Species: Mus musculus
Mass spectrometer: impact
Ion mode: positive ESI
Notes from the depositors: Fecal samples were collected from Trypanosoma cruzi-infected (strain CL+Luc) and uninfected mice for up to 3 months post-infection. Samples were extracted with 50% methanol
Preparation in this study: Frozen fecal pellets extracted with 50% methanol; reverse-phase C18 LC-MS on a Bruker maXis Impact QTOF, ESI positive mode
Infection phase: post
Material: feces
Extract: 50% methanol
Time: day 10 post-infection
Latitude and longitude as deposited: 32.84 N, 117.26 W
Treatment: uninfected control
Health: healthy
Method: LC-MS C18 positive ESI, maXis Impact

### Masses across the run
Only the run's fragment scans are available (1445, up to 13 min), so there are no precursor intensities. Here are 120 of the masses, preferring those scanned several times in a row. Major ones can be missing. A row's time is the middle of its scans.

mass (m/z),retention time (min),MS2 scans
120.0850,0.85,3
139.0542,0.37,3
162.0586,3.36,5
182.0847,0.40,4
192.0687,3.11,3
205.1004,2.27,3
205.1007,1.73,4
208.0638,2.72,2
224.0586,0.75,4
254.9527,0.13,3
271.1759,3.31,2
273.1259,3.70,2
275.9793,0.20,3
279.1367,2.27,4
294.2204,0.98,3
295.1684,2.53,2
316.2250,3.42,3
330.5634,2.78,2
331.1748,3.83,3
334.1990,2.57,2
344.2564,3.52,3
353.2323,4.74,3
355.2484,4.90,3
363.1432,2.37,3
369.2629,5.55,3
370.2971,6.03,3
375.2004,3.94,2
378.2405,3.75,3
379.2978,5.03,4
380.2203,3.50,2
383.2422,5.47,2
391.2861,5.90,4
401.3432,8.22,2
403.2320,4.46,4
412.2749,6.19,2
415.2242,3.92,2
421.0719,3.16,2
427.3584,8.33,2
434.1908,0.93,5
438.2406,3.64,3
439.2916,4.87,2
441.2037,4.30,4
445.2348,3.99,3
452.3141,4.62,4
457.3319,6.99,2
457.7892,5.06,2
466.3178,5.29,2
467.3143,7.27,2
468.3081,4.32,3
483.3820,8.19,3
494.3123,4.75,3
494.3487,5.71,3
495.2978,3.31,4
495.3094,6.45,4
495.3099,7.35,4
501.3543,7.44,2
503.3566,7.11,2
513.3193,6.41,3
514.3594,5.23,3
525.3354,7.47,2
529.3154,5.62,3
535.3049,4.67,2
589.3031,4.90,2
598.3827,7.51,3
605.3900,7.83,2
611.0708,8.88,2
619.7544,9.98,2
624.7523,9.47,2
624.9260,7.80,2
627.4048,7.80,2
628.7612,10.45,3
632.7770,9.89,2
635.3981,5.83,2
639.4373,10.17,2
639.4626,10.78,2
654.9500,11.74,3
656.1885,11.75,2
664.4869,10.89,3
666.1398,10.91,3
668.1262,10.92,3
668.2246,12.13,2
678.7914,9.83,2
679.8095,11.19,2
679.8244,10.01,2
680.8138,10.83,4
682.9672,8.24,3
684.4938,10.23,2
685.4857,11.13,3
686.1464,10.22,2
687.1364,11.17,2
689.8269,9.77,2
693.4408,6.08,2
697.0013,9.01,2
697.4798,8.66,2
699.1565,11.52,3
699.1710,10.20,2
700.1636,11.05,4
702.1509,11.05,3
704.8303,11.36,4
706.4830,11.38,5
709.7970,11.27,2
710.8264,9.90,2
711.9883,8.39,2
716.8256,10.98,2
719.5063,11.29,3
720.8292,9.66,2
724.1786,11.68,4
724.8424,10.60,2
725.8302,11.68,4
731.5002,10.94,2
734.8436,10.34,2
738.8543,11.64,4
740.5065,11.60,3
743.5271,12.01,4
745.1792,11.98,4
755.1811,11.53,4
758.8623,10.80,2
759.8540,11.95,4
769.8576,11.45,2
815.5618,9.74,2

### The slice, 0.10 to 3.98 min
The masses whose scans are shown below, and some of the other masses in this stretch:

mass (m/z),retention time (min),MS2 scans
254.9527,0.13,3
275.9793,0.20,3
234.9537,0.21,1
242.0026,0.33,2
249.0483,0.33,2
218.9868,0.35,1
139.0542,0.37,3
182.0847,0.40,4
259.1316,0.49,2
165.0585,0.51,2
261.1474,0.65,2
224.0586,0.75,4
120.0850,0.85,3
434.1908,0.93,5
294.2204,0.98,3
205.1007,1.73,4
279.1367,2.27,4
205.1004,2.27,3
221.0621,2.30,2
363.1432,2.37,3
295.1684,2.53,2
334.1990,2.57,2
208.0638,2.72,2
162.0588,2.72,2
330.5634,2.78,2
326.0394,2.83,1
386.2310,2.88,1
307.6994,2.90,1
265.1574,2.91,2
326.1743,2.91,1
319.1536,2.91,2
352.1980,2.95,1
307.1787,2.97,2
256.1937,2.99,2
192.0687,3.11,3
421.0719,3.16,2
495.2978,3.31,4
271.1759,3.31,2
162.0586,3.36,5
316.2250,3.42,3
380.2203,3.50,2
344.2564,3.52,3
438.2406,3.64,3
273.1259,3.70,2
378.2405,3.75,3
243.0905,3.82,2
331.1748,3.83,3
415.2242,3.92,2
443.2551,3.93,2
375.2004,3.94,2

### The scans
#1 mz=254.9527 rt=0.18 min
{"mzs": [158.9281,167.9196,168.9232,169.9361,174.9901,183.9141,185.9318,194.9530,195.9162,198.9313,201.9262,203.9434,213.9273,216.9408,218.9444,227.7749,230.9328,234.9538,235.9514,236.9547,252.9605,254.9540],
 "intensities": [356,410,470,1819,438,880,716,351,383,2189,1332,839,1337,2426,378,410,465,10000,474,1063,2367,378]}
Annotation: Likely inorganic or metal-containing ion. Estimated probability 0.80.

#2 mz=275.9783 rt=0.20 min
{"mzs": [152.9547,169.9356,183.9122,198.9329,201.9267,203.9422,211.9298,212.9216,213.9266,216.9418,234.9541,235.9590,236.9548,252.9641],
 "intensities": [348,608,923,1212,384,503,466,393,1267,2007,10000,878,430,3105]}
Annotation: Likely inorganic or metal-containing ion. Estimated probability 0.80.

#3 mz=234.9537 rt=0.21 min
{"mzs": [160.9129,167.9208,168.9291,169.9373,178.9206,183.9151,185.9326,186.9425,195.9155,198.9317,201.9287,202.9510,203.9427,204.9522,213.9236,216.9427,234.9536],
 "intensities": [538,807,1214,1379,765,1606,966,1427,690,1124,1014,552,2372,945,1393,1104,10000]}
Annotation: Likely inorganic or metal-containing ion. This scan alone may not settle the call. Estimated probability 0.78.

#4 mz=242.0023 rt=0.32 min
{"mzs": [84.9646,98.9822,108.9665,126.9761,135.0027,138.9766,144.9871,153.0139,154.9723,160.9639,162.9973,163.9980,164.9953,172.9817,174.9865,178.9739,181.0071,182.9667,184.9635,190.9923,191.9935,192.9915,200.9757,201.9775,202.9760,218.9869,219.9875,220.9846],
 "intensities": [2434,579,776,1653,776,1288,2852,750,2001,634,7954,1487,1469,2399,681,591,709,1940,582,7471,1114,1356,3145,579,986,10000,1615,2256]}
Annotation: Likely inorganic or metal-containing ion. Estimated probability 0.80.

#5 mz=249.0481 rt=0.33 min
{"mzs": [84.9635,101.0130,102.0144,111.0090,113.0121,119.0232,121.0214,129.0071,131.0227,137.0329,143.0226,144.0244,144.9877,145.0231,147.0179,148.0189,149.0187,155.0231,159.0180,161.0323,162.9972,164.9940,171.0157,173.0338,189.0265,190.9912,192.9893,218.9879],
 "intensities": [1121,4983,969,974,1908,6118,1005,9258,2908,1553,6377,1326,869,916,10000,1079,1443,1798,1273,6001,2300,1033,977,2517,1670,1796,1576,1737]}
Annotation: Probably not a sample metabolite as such: calcium adduct ion, CaC11H14N2Cl+. Estimated probability 0.58.

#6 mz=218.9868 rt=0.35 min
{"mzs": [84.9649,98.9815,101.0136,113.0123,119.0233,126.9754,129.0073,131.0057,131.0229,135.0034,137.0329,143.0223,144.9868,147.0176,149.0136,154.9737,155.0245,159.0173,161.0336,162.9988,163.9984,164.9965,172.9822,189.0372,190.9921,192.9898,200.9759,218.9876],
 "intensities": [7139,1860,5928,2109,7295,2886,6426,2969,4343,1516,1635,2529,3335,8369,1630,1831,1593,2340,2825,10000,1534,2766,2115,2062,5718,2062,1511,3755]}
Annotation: Precursor loses H2O to 200.9759, CO to 190.9921, CH2O2 to 172.9822, C2H2O3 to 144.9868. Formula: undetermined. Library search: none.

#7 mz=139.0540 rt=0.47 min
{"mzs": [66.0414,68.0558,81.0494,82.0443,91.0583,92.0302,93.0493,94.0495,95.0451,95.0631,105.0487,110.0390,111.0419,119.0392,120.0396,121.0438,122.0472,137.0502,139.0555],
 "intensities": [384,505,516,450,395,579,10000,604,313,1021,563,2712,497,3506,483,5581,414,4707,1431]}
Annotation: Precursor loses H2O to 121.0438, CO2 to 95.0631, CH2O2 to 93.0493. Formula: undetermined. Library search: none.

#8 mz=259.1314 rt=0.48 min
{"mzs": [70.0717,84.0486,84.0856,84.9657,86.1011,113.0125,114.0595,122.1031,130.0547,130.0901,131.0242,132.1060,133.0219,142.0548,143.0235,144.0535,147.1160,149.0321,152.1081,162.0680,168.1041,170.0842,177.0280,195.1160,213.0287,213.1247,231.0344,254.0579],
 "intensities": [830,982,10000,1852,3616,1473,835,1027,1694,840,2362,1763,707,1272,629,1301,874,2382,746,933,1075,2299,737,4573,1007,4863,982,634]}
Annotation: Precursor loses CH2O2 to 213.1247, CH2O2 + H2O to 195.1160. Ion formula probably C14H20NaO3+. The call may need more than this one scan. Some main peaks are unassigned, so the spectrum may be mixed.

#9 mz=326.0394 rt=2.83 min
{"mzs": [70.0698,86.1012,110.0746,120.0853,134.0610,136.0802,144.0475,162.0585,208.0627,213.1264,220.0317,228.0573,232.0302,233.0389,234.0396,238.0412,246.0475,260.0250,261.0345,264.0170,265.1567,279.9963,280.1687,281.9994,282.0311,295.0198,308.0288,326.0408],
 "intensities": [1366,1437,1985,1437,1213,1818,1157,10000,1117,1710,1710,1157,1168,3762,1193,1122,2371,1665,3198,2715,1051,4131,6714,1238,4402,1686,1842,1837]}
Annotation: Precursor loses H2O to 308.0288, C2H6O to 279.9963. Ion formula probably C11H12N5O3S2+. This scan alone may not settle the call.

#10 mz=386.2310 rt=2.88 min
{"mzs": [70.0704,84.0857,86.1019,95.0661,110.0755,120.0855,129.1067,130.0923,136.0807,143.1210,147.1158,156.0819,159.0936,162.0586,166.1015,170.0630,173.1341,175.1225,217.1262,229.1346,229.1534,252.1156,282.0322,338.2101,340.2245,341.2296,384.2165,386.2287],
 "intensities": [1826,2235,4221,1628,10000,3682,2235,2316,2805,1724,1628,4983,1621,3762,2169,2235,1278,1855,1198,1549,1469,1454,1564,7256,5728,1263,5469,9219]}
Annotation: Precursor loses CH2O2 to 340.2245. Ion formula probably C18H32N3O6+. This scan alone may not settle the call.

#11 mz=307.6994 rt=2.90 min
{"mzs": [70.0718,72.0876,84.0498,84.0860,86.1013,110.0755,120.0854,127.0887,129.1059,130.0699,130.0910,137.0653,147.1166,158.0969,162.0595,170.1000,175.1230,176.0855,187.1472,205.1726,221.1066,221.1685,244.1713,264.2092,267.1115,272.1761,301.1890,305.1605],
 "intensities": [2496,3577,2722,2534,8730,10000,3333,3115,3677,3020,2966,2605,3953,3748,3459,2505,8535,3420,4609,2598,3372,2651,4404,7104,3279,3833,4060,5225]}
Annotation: Formula: undetermined. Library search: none.

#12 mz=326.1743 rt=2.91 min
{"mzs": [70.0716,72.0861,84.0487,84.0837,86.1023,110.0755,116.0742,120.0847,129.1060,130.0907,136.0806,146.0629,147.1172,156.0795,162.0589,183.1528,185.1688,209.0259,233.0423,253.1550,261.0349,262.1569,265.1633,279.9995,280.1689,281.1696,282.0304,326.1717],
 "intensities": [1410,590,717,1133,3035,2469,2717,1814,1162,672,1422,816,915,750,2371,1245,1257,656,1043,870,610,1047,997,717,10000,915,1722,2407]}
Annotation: Precursor loses CH2O2 to 280.1689, CH2O2 + H2O to 262.1569. Formula: undetermined. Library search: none.

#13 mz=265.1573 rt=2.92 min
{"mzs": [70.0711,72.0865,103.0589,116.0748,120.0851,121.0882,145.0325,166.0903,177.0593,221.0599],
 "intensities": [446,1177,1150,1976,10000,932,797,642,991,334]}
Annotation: C14H21N2O3+; most likely C14H20N2O3 as [M+H]+. No structure assigned. Some main peaks are unassigned, so the spectrum may be mixed.

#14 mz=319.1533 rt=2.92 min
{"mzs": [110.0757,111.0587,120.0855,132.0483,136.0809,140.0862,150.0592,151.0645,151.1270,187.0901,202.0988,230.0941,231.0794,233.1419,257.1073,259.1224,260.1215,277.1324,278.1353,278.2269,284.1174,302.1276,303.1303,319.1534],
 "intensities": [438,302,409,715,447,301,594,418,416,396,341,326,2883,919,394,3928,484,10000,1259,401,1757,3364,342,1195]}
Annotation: Precursor loses NH3 to 302.1276. Ion formula probably C14H19N6O3+. This scan alone may not settle the call. Some main peaks are unassigned, so the spectrum may be mixed.

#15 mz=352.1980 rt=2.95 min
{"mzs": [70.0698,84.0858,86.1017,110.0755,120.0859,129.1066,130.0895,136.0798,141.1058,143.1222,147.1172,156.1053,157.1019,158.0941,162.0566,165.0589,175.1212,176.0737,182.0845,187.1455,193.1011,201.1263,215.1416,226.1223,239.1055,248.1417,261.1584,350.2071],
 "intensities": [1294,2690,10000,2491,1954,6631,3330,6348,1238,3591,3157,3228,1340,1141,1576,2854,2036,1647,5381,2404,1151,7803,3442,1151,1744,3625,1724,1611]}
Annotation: Formula: undetermined. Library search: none.

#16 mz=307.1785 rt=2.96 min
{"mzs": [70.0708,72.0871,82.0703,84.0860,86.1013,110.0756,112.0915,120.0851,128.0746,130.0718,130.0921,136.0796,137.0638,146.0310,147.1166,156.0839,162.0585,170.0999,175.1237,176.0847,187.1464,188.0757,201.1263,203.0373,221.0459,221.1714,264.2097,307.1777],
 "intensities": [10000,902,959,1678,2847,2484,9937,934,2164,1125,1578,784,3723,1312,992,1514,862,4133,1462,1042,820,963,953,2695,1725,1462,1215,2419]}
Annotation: Formula: undetermined. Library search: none.

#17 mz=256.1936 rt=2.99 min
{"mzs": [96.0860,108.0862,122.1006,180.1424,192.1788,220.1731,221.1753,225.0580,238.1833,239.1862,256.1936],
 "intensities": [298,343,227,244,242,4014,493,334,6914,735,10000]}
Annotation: Precursor loses H2O to 238.1833, 2 H2O to 220.1731. Formula: undetermined. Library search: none.

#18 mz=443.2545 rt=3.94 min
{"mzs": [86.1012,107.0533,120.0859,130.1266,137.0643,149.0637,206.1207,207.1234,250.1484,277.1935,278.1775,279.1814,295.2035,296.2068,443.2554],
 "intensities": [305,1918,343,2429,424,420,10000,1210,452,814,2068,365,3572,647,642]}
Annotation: Ion formula probably C25H35N2O5+. This scan alone may not settle the call. Some main peaks are unassigned, so the spectrum may be mixed.

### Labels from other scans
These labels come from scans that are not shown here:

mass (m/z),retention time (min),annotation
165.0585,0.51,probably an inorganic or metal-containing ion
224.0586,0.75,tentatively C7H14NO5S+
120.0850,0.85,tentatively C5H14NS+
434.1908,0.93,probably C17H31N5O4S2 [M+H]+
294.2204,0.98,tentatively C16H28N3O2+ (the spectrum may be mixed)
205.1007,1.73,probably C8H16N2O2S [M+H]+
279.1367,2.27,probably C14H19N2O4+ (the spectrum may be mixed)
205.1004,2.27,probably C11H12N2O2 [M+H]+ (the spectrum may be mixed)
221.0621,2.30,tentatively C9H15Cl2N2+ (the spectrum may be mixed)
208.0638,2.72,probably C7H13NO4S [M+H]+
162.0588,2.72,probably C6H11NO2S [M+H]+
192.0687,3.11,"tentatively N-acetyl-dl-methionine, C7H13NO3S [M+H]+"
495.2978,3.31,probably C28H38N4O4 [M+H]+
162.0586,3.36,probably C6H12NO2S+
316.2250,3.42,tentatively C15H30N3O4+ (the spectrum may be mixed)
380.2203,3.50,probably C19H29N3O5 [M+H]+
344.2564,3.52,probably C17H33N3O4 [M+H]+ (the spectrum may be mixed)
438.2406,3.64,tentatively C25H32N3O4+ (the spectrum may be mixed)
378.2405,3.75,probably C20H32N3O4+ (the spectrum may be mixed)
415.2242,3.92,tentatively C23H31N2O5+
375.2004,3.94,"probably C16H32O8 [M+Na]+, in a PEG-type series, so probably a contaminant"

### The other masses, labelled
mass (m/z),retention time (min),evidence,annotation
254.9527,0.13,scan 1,probably an inorganic or metal-containing ion
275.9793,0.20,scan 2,probably an inorganic or metal-containing ion
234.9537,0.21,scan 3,probably an inorganic or metal-containing ion
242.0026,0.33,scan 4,probably an inorganic or metal-containing ion
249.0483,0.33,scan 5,probably a calcium adduct ion
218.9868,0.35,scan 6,unknown
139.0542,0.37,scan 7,unknown
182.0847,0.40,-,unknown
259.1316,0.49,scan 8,tentatively C14H20NaO3+ (the spectrum may be mixed)
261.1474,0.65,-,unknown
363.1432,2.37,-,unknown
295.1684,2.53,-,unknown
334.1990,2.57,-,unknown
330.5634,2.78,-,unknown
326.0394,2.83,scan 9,tentatively C11H12N5O3S2+
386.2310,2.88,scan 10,tentatively C18H32N3O6+
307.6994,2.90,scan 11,unknown
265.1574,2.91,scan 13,probably C14H20N2O3 [M+H]+ (the spectrum may be mixed)
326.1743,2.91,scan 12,unknown
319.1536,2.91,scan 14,tentatively C14H19N6O3+ (the spectrum may be mixed)
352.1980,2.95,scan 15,unknown
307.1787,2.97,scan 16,unknown
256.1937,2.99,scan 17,unknown
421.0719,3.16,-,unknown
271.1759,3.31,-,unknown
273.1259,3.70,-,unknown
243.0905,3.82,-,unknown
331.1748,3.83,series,"probably an ethoxylated polymer, in a series 44.026 Da apart in neutral mass"
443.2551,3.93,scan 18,tentatively C25H35N2O5+ (the spectrum may be mixed)